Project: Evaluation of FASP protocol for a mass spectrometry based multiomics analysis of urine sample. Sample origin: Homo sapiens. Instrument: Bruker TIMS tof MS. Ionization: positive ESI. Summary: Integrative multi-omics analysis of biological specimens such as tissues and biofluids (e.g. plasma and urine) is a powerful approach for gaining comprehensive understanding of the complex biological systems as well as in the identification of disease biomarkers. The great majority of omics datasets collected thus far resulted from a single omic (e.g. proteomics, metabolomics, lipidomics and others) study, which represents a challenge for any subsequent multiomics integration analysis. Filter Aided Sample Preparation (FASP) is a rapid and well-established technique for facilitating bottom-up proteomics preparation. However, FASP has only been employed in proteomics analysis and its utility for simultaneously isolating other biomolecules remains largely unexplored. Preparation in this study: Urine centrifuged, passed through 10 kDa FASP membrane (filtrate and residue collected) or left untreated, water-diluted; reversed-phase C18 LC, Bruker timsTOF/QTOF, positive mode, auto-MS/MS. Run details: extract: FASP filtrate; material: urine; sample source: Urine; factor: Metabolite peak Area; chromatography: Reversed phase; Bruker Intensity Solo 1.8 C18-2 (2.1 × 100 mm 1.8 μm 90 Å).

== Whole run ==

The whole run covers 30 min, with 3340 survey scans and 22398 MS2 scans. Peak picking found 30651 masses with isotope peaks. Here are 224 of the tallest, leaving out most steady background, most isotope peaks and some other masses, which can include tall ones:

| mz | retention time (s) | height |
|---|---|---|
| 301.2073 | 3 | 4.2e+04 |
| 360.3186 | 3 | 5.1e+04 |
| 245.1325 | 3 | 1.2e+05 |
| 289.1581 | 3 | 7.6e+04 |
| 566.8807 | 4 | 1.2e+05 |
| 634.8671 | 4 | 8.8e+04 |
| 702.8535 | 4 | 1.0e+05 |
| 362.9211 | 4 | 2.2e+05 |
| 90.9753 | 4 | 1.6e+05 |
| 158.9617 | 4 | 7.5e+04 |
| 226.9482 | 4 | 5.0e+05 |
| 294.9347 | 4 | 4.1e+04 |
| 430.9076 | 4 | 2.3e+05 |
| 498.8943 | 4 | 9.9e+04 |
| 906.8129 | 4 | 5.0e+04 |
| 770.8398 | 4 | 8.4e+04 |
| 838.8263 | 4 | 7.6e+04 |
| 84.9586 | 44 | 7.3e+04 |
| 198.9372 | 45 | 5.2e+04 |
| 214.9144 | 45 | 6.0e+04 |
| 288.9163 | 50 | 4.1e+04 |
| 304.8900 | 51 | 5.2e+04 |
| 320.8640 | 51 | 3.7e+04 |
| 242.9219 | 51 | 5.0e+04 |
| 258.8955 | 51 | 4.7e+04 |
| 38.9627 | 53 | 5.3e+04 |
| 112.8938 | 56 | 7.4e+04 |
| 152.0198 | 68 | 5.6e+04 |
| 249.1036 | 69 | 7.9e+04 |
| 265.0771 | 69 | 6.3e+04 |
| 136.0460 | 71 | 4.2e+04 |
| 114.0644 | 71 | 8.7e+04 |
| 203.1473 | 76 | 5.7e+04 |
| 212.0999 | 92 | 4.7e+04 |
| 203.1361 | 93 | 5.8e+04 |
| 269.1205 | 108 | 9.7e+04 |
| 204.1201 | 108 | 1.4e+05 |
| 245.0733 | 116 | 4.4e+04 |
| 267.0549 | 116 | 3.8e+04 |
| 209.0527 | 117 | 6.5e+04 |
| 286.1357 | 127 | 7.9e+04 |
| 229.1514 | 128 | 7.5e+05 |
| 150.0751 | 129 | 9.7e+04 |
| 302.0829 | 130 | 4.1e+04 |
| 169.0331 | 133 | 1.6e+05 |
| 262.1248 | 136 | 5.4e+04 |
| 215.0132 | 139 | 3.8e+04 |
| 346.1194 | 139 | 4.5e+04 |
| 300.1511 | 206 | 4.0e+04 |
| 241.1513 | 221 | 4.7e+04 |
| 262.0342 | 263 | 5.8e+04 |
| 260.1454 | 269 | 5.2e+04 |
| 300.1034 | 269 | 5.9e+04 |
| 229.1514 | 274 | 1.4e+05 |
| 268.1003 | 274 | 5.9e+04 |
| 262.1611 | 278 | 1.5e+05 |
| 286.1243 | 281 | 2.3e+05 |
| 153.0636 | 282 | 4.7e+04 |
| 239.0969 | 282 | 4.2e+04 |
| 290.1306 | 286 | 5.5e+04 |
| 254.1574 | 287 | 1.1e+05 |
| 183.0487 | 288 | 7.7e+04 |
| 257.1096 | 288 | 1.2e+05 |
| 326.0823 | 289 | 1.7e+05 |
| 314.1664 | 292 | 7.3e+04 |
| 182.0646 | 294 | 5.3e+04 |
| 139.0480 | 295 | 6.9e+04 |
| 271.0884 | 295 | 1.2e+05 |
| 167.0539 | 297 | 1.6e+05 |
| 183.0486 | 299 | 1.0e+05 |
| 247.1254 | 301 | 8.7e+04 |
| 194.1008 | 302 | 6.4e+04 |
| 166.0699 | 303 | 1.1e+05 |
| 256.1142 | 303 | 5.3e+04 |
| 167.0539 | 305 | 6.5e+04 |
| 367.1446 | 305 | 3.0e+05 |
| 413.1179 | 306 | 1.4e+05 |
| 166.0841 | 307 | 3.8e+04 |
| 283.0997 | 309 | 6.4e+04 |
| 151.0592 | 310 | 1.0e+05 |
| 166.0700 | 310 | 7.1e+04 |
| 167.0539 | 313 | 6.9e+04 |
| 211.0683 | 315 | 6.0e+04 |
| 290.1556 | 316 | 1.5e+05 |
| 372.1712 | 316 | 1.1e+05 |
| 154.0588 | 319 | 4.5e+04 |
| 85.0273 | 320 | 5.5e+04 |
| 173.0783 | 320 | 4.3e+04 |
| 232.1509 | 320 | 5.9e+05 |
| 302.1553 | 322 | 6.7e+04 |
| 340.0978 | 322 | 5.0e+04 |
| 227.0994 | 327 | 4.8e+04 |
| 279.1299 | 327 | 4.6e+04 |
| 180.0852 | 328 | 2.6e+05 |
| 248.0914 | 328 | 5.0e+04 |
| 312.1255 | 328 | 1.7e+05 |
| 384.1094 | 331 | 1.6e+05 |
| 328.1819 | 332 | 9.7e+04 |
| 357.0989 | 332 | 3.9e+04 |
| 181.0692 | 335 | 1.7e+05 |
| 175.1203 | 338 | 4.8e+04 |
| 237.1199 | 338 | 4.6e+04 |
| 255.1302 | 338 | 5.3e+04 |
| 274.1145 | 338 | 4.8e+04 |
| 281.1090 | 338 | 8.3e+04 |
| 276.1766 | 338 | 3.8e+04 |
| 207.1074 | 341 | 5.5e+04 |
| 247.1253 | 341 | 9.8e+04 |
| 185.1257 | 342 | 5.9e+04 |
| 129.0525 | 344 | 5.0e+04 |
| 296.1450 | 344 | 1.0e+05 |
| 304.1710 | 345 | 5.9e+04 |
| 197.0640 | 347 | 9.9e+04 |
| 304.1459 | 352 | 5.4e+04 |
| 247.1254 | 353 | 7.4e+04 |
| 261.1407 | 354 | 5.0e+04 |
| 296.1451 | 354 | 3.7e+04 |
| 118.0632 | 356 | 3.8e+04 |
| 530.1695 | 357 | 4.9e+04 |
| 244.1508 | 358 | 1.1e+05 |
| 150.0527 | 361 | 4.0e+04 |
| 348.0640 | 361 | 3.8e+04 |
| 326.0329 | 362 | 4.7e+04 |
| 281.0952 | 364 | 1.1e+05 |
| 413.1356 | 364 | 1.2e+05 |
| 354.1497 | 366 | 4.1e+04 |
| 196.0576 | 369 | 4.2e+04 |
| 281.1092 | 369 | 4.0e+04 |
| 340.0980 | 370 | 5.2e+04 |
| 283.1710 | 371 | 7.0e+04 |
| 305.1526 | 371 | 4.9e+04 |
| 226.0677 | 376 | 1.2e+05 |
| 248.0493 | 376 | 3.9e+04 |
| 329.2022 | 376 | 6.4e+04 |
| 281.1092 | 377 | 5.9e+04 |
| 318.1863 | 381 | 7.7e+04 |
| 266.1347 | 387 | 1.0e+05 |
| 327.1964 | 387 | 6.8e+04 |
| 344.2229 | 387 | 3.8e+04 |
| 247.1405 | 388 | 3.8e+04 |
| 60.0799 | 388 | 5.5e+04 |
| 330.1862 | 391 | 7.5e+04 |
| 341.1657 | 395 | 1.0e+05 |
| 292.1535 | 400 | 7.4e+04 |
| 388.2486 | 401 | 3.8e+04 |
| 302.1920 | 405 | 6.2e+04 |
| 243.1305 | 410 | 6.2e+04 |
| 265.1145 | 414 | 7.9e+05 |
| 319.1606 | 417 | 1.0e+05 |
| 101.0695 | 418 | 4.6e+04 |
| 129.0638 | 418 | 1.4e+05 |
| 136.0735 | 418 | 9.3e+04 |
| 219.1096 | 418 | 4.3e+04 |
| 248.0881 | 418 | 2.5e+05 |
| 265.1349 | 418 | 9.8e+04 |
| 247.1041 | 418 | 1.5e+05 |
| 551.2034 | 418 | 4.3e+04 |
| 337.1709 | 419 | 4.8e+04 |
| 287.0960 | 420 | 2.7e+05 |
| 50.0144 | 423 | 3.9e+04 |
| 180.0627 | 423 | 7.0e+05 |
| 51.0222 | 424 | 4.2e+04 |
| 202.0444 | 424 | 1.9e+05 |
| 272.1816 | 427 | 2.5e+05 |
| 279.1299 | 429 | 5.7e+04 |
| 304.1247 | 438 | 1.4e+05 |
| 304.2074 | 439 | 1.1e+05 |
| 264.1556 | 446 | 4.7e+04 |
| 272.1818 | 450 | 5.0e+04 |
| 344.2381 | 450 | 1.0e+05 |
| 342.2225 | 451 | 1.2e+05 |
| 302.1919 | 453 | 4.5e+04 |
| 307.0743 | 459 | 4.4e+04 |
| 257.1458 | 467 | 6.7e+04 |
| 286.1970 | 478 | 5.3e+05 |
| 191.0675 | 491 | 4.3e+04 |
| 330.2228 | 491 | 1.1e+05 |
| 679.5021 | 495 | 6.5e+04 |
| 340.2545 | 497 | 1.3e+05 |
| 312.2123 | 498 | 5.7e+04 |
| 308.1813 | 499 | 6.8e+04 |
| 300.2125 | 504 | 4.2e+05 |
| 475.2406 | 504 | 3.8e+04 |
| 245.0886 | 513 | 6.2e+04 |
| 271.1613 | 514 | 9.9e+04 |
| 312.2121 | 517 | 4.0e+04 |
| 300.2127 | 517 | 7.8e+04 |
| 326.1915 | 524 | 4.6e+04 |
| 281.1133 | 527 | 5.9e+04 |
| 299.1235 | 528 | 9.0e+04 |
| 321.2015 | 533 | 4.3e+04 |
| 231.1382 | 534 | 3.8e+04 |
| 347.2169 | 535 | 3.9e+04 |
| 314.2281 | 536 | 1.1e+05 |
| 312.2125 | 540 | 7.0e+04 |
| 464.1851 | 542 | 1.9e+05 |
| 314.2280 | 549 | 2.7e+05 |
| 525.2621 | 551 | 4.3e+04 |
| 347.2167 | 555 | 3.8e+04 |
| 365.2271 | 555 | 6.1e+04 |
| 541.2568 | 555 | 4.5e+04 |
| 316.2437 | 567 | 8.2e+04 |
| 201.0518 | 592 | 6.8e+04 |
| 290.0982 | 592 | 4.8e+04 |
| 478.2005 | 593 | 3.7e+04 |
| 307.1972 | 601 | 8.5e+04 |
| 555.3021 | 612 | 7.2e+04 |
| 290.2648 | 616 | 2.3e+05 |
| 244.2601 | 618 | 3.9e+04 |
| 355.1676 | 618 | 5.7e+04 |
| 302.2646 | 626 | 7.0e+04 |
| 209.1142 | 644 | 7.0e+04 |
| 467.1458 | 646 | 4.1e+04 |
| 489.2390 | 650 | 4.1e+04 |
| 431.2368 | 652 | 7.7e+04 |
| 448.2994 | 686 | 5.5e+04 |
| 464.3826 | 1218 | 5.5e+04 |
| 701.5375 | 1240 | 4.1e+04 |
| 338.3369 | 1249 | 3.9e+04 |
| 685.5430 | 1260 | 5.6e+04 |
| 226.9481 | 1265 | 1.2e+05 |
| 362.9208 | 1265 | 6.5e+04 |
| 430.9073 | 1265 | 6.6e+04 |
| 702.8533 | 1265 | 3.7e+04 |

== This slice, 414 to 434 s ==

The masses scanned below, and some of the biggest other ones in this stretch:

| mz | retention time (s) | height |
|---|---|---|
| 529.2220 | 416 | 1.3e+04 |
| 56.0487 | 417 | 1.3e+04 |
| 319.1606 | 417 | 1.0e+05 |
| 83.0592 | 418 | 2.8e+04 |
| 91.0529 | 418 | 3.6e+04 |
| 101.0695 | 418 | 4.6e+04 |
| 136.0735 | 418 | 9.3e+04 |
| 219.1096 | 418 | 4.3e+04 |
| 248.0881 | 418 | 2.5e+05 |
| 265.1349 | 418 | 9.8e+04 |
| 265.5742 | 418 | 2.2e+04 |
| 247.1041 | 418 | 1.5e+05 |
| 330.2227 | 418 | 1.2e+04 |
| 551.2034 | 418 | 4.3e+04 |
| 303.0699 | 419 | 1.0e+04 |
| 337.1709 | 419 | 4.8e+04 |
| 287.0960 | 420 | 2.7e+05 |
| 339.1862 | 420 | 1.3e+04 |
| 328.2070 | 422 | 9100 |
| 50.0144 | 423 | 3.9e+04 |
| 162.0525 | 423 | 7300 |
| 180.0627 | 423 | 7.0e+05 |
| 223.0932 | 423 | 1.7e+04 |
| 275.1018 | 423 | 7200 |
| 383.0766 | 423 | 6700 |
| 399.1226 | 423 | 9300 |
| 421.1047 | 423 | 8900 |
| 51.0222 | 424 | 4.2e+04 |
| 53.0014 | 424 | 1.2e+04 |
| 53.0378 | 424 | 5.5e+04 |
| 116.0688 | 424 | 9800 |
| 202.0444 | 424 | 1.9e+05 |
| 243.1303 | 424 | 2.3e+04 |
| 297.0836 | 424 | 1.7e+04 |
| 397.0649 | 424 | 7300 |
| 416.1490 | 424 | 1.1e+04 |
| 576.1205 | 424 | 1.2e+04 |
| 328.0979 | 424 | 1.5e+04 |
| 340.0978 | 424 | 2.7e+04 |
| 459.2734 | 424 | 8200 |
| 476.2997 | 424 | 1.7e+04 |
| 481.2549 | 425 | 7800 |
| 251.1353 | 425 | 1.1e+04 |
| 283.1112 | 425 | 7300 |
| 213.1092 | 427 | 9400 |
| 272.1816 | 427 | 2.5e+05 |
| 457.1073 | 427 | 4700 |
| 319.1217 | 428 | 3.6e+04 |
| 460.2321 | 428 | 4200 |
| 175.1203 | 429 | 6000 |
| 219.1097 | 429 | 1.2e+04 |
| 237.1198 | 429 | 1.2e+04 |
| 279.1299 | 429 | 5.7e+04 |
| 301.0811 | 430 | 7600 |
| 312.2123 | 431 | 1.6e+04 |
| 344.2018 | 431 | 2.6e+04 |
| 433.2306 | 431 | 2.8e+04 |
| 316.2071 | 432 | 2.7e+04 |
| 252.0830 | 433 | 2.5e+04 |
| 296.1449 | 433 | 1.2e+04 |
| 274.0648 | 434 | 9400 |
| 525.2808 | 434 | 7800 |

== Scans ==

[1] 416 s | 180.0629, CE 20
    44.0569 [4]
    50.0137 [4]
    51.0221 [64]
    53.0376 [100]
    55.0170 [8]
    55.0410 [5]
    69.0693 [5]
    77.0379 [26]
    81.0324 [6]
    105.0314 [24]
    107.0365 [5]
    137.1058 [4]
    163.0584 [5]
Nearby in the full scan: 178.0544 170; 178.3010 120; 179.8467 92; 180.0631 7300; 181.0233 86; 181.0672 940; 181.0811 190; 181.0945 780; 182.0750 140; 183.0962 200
The ion is C9H10NO3+. Class: Benzene and substituted derivatives.
Assigned peaks: 51.0221 C4H3+ | 53.0376 C4H5+ | 55.0170 C3H3O+ | 77.0379 C6H5+ | 81.0324 C5H5O+ loss of C4H5NO2 | 105.0314 C7H5O+ loss of C2H5NO2

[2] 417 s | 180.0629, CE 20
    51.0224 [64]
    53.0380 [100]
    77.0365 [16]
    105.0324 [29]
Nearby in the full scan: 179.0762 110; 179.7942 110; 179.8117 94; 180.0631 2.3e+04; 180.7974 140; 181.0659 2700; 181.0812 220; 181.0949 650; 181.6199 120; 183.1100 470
The ion is C9H10NO3+. Class: Benzene and substituted derivatives.
Assigned peaks: 51.0224 C4H3+ | 53.0380 C4H5+ | 77.0365 C6H5+ | 105.0324 C7H5O+ loss of C2H5NO2

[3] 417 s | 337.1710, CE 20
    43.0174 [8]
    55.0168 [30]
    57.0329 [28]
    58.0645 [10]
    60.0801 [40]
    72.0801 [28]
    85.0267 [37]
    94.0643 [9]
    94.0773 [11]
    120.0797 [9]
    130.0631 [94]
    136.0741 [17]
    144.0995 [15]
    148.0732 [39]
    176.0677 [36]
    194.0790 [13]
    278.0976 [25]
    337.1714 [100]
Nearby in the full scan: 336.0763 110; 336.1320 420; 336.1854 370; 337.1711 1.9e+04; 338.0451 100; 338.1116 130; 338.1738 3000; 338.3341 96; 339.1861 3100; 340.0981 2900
Ion formula probably C17H25N2O5+.
Assigned peaks: 43.0174 C2H3O+ | 55.0168 C3H3O+ | 57.0329 C3H5O+ | 58.0645 C3H8N+ | 60.0801 C3H10N+ | 72.0801 C4H10N+ | 85.0267 C4H5O2+ | 94.0643 C6H8N+ | 120.0797 C8H10N+ | 130.0631 C9H8N+ | 136.0741 C8H10NO+ | 144.0995 C7H14NO2+ | 148.0732 C9H10NO+ | 194.0790 C10H12NO3+ | 278.0976 C14H16NO5+ loss of C3H9N | 337.1714 C17H25N2O5+ precursor

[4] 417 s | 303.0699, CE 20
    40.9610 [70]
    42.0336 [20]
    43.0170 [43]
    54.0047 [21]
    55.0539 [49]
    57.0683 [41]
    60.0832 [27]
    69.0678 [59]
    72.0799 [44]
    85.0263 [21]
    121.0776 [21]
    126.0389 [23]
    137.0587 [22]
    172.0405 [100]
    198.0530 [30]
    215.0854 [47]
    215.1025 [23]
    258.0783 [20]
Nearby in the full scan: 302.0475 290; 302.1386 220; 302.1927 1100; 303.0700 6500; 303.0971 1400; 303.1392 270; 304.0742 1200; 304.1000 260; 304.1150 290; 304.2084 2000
[M+K]+ of C13H16N2O4, probably Phenylacetylglutamine, NC(=O)CCC(NC(=O)Cc1ccccc1)C(=O)O. Class: Carboxylic acids and derivatives. This ion alone may not settle the call.
Assigned peaks: 42.0336 C2H4N+ | 43.0170 C2H3O+ | 55.0539 C4H7+ | 57.0683 C4H9+ | 69.0678 C5H9+ | 72.0799 C4H10N+ | 85.0263 C4H5O2+ | 137.0587 C8H9O2+ | 172.0405 C10H6NO2+ | 215.1025 C9H15N2O4+ loss of C4HK

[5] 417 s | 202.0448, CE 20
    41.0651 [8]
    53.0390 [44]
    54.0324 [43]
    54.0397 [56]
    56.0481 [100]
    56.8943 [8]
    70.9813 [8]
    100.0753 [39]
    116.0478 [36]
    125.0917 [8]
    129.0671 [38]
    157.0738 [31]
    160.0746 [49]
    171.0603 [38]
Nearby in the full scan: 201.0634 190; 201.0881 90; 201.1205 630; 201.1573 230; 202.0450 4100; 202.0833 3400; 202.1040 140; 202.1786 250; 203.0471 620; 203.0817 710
The ion is C9H9NNaO3+. This ion alone may not settle the call. Much of the strong signal is not assigned to this ion.

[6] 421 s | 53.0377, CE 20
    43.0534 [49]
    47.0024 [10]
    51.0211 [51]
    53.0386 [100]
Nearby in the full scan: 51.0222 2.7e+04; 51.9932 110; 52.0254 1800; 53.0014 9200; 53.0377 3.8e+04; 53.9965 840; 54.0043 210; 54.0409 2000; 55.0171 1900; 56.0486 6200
Appears at about the same time as scan 1, which has this ion among its fragments, so it may be a piece broken off in the ion source. Without that clue: The ion is C4H5+. May be an in-source fragment.

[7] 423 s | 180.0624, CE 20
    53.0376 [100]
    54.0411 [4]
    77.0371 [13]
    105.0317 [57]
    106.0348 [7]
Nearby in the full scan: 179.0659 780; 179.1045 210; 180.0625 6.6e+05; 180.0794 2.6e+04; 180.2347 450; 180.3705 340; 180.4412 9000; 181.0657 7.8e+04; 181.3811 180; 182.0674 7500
The ion is C9H10NO3+. Class: Benzene and substituted derivatives.
Assigned peaks: 53.0376 C4H5+ | 77.0371 C6H5+ | 105.0317 C7H5O+ loss of C2H5NO2

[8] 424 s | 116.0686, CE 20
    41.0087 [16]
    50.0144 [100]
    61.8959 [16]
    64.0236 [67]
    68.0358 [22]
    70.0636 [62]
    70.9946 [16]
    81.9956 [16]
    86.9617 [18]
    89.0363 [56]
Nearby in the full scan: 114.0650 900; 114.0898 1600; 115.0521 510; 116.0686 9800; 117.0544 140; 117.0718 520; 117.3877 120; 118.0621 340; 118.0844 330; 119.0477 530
The ion is C5H10NO2+. A better scan would help confirm this. Much of the strong signal is not assigned to this ion.

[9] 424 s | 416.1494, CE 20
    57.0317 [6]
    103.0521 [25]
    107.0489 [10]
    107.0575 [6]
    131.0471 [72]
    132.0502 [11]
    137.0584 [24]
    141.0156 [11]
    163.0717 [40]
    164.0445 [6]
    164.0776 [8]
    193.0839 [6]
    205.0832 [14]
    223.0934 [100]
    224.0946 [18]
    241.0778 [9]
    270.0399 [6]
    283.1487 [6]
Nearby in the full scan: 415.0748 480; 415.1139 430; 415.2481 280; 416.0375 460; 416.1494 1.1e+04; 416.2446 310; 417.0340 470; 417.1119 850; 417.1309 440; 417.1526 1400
C18H26NO10+; most likely C18H22O10 as [M+NH4]+. No structure assigned. Class: Organooxygen compounds. A better scan would help confirm this.
Structure candidates for C18H22O10 [M+NH4]+, most likely first: 0.22 COc1cc(CC2CCC(=O)O2)ccc1OC1OC(C(=O)O)C(O)C(O)C1O | 0.07 COc1ccc(CC2CCC(=O)O2)cc1OC1OC(C(=O)O)C(O)C(O)C1O | 0.71 none of these
Assigned peaks: 57.0317 C3H5O+ | 103.0521 C8H7+ | 107.0489 C7H7O+ | 131.0471 C9H7O+ | 137.0584 C8H9O2+ | 141.0156 C6H5O4+ | 193.0839 C11H13O3+ | 205.0832 C12H13O3+ | 223.0934 C12H15O4+

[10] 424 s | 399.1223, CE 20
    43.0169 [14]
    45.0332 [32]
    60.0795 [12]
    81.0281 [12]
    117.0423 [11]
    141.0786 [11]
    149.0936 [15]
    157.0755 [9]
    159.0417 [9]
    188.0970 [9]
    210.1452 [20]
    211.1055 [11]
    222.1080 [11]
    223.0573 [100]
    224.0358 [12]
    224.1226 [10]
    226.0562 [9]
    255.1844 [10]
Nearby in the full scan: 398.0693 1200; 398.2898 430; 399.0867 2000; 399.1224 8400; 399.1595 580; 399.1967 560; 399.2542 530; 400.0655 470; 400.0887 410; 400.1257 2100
Ion formula probably C18H23O10+. This ion alone may not settle the call.
Assigned peaks: 43.0169 C2H3O+ | 45.0332 C2H5O+ | 149.0936 C10H13O+ | 159.0417 C10H7O2+ | 223.0573 C11H11O5+

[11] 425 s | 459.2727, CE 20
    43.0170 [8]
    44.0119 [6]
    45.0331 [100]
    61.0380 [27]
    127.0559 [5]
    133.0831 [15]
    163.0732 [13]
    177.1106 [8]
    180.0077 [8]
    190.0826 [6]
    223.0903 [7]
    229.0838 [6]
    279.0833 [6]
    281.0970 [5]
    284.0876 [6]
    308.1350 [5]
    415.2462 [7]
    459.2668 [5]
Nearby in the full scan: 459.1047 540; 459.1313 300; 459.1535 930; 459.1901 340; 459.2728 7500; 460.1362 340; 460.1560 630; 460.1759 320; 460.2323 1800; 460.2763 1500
Tentatively decaethylene glycol, OCCOCCOCCOCCOCCOCCOCCOCCOCCOCCO or a related isomer (C20H42O11, [M+H]+). A better scan would help confirm this.
Structure candidates for C20H42O11 [M+H]+, most likely first: 0.35 decaethylene glycol, OCCOCCOCCOCCOCCOCCOCCOCCOCCOCCO | 0.65 none of these
Assigned peaks: 43.0170 C2H3O+ | 45.0331 C2H5O+ | 163.0732 C10H11O2+ | 177.1106 C8H17O4+ | 229.0838 C14H13O3+

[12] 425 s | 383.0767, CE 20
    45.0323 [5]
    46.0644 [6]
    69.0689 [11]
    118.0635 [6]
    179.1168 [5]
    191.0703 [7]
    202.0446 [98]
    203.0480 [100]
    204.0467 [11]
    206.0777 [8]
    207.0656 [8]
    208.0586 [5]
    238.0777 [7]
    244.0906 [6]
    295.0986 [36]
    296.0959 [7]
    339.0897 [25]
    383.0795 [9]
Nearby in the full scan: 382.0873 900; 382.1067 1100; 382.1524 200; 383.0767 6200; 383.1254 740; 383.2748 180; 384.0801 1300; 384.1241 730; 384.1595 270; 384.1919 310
Mass differences fit CO2 to 339.0897. Fragments with one fitting formula: 69.0689 C5H9+, 46.0644 C2H8N+, 45.0323 C2H5O+. Tentative formulas, best first: C12H16N4NaO9+, score 0.16; C17H15F3N2O3P+, score 0.15. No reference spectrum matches.

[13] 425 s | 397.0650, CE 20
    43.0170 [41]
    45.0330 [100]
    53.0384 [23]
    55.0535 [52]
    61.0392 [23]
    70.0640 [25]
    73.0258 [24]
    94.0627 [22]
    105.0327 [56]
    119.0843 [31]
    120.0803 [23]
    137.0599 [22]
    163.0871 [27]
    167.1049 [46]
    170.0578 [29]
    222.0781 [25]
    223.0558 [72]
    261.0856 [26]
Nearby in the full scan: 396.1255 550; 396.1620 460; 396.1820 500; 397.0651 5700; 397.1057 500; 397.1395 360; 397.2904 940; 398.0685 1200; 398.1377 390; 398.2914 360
Fragments with one fitting formula: 70.0640 C4H8N+, 55.0535 C4H7+, 45.0330 C2H5O+, 43.0170 C2H3O+. Formula: undetermined. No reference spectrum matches.

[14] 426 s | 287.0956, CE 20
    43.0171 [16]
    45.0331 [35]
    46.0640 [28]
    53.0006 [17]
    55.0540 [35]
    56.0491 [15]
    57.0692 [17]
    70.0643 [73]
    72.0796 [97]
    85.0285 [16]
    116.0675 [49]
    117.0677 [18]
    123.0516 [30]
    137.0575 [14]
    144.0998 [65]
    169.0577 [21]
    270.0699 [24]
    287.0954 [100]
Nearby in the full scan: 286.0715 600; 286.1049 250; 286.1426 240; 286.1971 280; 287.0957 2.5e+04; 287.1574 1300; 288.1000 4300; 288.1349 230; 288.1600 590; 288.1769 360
Comes out with scan 4, and together they fit one molecule, C13H16N2O4, as [M+K]+ there and [M+Na]+ here. From this scan alone: Mass differences fit NH3 to 270.0699. Fragments with one fitting formula: 85.0285 C4H5O2+, 72.0796 C4H10N+, 70.0643 C4H8N+, 57.0692 C4H9+, 56.0491 C3H6N+, 55.0540 C4H7+, 46.0640 C2H8N+, 45.0331 C2H5O+, 43.0171 C2H3O+. Formula: undetermined. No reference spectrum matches.

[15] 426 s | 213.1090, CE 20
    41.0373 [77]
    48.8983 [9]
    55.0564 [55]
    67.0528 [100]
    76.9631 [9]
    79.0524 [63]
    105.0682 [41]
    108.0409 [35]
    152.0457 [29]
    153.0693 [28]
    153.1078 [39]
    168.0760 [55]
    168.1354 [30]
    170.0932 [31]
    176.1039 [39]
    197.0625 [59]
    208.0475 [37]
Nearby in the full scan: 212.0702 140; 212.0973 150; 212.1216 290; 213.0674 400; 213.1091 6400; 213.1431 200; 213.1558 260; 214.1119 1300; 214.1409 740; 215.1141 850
Ion formula probably C11H17O4+. A better scan would help confirm this.
Assigned peaks: 41.0373 C3H5+ | 67.0528 C5H7+ | 79.0524 C6H7+ | 105.0682 C8H9+

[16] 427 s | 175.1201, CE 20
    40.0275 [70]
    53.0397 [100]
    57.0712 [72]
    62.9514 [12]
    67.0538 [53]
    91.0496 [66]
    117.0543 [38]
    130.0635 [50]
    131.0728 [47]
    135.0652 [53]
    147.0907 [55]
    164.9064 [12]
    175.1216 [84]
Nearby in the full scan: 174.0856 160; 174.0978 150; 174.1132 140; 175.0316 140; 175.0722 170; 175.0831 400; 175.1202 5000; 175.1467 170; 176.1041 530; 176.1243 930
Mass differences fit C2H7N to 130.0635. Fragments with one fitting formula: 57.0712 C4H9+, 53.0397 C4H5+. Formula: undetermined. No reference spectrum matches.

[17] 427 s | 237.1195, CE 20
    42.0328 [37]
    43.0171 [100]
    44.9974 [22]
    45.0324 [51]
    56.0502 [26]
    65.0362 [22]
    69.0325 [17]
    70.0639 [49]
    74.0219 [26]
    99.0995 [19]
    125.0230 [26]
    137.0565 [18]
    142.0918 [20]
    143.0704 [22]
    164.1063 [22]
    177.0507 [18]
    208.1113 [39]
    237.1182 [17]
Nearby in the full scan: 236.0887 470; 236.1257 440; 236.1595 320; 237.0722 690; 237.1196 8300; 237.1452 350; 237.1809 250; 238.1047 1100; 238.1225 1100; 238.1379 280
Fragments with one fitting formula: 74.0219 C2H4NO2+, 70.0639 C4H8N+, 56.0502 C3H6N+, 45.0324 C2H5O+, 43.0171 C2H3O+, 42.0328 C2H4N+. Tentative formulas, best first: C12H17N2O3+, score 0.35. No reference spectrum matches.

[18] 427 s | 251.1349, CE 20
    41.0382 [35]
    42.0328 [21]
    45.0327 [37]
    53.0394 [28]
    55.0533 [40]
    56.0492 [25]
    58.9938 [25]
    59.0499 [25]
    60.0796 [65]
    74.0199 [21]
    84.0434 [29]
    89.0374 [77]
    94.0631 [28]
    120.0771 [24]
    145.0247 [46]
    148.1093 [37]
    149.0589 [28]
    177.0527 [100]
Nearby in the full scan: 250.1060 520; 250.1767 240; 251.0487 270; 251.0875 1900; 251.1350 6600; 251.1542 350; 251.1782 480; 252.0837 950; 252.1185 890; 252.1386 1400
C13H19N2O3+; most likely C13H18N2O3 as [M+H]+. No structure assigned. Class: Cinnamic acids and derivatives. A better scan would help confirm this.
Structure candidates for C13H18N2O3 [M+H]+, most likely first: 0.34 COc1cc(C=CC(=O)NCCCN)ccc1O | 0.66 none of these
Assigned peaks: 41.0382 C3H5+ | 42.0328 C2H4N+ | 45.0327 C2H5O+ | 53.0394 C4H5+ | 55.0533 C4H7+ | 56.0492 C3H6N+ | 59.0499 C3H7O+ | 60.0796 C3H10N+ | 84.0434 C4H6NO+ | 89.0374 C7H5+ | 94.0631 C6H8N+ | 149.0589 C9H9O2+ | 177.0527 C10H9O3+ loss of C3H10N2

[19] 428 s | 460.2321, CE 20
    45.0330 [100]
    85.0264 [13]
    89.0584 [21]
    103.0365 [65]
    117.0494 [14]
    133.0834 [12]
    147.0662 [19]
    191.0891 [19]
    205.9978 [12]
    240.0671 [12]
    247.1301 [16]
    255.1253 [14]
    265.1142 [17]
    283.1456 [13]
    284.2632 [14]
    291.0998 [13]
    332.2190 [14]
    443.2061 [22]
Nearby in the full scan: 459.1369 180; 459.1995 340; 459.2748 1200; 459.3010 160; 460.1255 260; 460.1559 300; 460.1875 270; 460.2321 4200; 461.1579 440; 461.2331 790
Mass differences fit NH3 to 443.2061. Fragments with one fitting formula: 89.0584 C4H9O2+, 45.0330 C2H5O+. Formula: undetermined. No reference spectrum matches.

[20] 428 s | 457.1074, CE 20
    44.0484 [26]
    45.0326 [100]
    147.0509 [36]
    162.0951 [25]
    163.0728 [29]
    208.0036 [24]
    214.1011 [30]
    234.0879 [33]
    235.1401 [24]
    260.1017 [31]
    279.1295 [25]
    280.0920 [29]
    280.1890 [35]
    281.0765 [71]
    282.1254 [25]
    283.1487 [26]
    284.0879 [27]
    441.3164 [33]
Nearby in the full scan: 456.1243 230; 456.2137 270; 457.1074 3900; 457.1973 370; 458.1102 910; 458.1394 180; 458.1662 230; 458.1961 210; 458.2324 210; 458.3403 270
Mass differences fit C6H8O6 to 281.0765. Fragments with one fitting formula: 45.0326 C2H5O+, 44.0484 C2H6N+. Formula: undetermined. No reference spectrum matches.

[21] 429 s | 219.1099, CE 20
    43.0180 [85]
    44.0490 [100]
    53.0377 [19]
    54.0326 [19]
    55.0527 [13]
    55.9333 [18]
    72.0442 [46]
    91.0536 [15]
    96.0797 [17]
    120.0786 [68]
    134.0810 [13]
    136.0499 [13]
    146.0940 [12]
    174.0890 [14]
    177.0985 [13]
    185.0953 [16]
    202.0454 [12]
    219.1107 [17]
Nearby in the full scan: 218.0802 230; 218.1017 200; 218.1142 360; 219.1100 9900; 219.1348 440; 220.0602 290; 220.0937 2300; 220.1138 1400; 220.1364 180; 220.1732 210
Ion formula probably C12H15N2O2+. A better scan would help confirm this.
Assigned peaks: 43.0180 C2H3O+ | 44.0490 C2H6N+ | 53.0377 C4H5+ | 54.0326 C3H4N+ | 55.0527 C4H7+ | 72.0442 C3H6NO+ | 91.0536 C7H7+ | 96.0797 C6H10N+ | 120.0786 C8H10N+ loss of C4H5NO2 | 146.0940 C10H12N+ loss of C2H3NO2 | 174.0890 C11H12NO+ loss of CH3NO | 219.1107 C12H15N2O2+ precursor

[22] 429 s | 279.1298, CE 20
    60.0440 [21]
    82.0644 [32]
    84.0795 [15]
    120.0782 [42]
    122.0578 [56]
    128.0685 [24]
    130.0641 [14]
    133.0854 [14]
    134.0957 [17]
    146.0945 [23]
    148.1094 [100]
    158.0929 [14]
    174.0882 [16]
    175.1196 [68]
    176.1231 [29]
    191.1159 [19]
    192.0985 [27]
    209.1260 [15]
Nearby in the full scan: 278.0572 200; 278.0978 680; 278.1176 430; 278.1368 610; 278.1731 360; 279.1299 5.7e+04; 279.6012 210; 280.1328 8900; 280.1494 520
Fragments with one fitting formula: 84.0795 C5H10N+, 60.0440 C2H6NO+. Tentative formulas, best first: C14H19N2O4+, score 0.12. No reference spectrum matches.

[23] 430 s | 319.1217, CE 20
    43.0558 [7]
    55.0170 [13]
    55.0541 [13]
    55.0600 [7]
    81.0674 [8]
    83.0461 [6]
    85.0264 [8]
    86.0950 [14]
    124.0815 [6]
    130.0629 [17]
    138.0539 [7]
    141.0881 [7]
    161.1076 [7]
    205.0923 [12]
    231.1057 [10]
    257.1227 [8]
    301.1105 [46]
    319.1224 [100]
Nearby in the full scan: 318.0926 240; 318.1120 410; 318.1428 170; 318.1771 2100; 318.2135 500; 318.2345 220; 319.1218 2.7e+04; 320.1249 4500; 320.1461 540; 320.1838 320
Mass differences fit H2O to 301.1105. Fragments with one fitting formula: 86.0950 C5H12N+, 55.0541 C4H7+, 55.0170 C3H3O+, 43.0558 C3H7+. Formula: undetermined. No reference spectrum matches.

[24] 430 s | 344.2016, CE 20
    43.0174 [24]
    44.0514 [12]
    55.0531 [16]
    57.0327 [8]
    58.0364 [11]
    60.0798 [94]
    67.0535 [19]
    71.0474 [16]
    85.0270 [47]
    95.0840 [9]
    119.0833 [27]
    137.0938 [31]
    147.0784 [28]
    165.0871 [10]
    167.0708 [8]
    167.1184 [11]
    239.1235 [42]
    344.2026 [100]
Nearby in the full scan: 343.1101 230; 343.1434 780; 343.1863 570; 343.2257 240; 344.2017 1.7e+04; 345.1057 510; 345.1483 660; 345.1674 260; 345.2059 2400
A weak lead: CAR 10:2;O2, C17H29NO6, [M+H]+.
Assigned peaks: 43.0174 C2H3O+ | 55.0531 C4H7+ | 57.0327 C3H5O+ | 60.0798 C3H10N+ | 67.0535 C5H7+ | 71.0474 C4H7O+ | 85.0270 C4H5O2+ | 95.0840 C7H11+ | 119.0833 C9H11+ | 137.0938 C9H13O+ | 147.0784 C10H11O+ | 167.0708 C9H11O3+ | 344.2026 C17H30NO6+ precursor

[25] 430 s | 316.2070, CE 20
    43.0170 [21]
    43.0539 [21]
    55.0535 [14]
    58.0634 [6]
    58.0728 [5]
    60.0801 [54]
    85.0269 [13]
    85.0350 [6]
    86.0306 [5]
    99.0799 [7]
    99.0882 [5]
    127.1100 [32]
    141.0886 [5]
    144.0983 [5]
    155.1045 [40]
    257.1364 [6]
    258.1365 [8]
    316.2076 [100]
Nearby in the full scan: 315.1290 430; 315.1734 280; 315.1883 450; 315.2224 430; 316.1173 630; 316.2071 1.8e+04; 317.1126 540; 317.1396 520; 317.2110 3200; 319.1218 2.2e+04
Likely the lipid CAR 9:1;O (C16H29NO5, [M+H]+).
Assigned peaks: 43.0170 C2H3O+ | 43.0539 C3H7+ | 55.0535 C4H7+ | 58.0634 C3H8N+ | 60.0801 C3H10N+ | 85.0269 C4H5O2+ | 99.0799 C6H11O+ | 127.1100 C8H15O+ | 141.0886 C8H13O2+ | 155.1045 C9H15O2+ | 257.1364 C13H21O5+ loss of C3H9N | 316.2076 C16H30NO5+ precursor

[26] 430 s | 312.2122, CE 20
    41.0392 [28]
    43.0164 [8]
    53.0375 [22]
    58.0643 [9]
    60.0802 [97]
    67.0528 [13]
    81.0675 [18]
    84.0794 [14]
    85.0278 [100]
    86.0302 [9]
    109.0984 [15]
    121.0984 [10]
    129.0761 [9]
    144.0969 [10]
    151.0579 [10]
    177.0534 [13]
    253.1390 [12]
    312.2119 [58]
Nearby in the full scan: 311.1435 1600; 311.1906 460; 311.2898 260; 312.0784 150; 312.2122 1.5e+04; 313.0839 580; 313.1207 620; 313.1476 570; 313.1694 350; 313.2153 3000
The ion is C17H30NO4+. Class: Fatty Acyls. A better scan would help confirm this.
Assigned peaks: 41.0392 C3H5+ | 43.0164 C2H3O+ | 53.0375 C4H5+ | 58.0643 C3H8N+ | 60.0802 C3H10N+ | 67.0528 C5H7+ | 84.0794 C5H10N+ | 85.0278 C4H5O2+ | 312.2119 C17H30NO4+ precursor

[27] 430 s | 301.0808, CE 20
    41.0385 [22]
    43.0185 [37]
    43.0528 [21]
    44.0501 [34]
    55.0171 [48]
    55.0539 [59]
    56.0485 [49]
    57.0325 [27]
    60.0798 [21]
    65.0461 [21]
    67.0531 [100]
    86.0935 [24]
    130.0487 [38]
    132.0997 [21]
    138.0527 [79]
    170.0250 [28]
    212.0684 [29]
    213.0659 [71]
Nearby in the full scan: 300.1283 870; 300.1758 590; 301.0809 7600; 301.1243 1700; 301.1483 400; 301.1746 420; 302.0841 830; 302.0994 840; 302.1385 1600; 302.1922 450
Ion formula probably C12H17N2O5S+. A better scan would help confirm this.
Assigned peaks: 41.0385 C3H5+ | 43.0185 C2H3O+ | 43.0528 C3H7+ | 44.0501 C2H6N+ | 55.0171 C3H3O+ | 55.0539 C4H7+ | 56.0485 C3H6N+ | 57.0325 C3H5O+ | 60.0798 C3H10N+ | 67.0531 C5H7+ | 130.0487 C5H8NO3+ | 132.0997 C6H14NO2+ | 138.0527 C7H8NO2+ | 170.0250 C7H8NO2S+

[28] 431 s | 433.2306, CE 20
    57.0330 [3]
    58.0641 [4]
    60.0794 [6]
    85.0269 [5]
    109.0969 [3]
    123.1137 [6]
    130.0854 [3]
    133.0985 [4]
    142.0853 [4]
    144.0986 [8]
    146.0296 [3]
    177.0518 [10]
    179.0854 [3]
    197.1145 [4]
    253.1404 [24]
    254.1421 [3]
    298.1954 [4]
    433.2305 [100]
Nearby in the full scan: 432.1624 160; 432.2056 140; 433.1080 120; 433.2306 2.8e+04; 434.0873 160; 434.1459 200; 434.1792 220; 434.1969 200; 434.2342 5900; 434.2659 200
Fragments with one fitting formula: 60.0794 C3H10N+, 58.0641 C3H8N+, 57.0330 C3H5O+. Formula: undetermined. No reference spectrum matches.

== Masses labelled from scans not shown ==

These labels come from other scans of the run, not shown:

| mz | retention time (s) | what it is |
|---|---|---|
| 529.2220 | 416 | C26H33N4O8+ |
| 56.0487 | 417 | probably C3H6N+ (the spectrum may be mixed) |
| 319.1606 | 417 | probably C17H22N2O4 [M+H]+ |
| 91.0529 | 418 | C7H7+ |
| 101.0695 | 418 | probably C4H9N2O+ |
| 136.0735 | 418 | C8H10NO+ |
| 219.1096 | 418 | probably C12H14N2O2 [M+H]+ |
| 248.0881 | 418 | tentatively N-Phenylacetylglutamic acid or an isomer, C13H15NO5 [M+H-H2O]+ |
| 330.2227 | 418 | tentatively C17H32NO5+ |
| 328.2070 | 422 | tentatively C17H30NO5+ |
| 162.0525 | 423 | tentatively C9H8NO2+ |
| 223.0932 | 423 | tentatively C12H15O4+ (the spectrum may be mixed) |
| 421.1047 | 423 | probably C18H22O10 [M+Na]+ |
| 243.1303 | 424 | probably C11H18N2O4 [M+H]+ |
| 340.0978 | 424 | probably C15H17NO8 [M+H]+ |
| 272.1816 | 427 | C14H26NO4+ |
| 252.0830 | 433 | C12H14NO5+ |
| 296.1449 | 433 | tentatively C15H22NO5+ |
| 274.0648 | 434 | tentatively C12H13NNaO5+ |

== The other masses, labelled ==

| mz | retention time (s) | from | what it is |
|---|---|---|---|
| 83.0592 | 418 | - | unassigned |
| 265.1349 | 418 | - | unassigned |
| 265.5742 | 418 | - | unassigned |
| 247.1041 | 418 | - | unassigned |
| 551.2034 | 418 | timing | probably [2M+Na]+ of the molecule that gives 303.0699 (likely Phenylacetylglutamine) |
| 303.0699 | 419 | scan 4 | likely Phenylacetylglutamine, C13H16N2O4 [M+K]+ |
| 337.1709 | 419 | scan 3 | tentatively C17H25N2O5+ |
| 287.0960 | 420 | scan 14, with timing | probably [M+Na]+ of the molecule that gives 303.0699 (likely Phenylacetylglutamine) |
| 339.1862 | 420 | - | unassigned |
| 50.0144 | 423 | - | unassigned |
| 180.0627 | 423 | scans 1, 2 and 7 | C9H10NO3+ |
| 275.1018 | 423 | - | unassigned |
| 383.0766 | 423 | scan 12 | unassigned |
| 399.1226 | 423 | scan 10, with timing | probably [M+H]+ of the molecule that gives 421.1047 (C18H22O10) |
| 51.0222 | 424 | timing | probably an in-source fragment of the molecule that gives 180.0627 (C9H10NO3+) |
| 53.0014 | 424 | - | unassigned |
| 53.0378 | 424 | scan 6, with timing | C4H5+, probably an in-source fragment of the molecule that gives 180.0627 (C9H10NO3+) |
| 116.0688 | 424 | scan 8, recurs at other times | probably C5H10NO2+ (the spectrum may be mixed) (perhaps background, or a peak's tail) |
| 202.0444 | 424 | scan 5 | probably C9H9NNaO3+ (the spectrum may be mixed) |
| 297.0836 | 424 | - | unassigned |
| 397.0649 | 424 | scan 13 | unassigned |
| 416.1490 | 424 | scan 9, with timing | probably [M+NH4]+ of the molecule that gives 421.1047 (C18H22O10) |
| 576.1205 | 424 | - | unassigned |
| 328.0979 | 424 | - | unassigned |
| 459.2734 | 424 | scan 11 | tentatively decaethylene glycol or an isomer, C20H42O11 [M+H]+, usually a lab contaminant |
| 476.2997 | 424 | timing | probably [M+NH4]+ of the molecule that gives 459.2734 (tentatively decaethylene glycol or an isomer), usually a lab contaminant |
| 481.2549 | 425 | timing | probably [M+Na]+ of the molecule that gives 459.2734 (tentatively decaethylene glycol or an isomer), usually a lab contaminant |
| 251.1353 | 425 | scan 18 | probably C13H18N2O3 [M+H]+ |
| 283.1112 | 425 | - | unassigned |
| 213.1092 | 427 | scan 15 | tentatively C11H17O4+ |
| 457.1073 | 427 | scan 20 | unassigned |
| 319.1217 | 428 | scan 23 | unassigned |
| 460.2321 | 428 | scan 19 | unassigned |
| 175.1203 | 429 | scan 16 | unassigned |
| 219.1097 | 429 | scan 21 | tentatively C12H15N2O2+ |
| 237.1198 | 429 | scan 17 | unassigned |
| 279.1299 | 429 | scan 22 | unassigned |
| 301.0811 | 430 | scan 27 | tentatively C12H17N2O5S+ |
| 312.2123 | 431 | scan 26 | probably C17H30NO4+ |
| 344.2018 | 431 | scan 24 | tentatively CAR 10:2;O2, C17H29NO6 [M+H]+ |
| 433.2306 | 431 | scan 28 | unassigned |
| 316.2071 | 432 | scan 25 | likely CAR 9:1;O, C16H29NO5 [M+H]+ |
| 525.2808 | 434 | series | likely an ethoxylated polymer, one of a series 44.026 Da apart in neutral mass |

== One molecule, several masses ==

- At 419 s, 3 masses probably come from one molecule, likely Phenylacetylglutamine (C13H16N2O4): 303.0699 [M+K]+, 287.0960 [M+Na]+ and 551.2034 [2M+Na]+.
- At 423 s, 3 masses probably come from one molecule, C18H22O10: 421.1047 [M+Na]+, 399.1226 [M+H]+ and 416.1490 [M+NH4]+.
- At 424 s, 3 masses probably come from one molecule, tentatively decaethylene glycol or an isomer (C20H42O11), usually a lab contaminant: 459.2734 [M+H]+, 481.2549 [M+Na]+ and 476.2997 [M+NH4]+.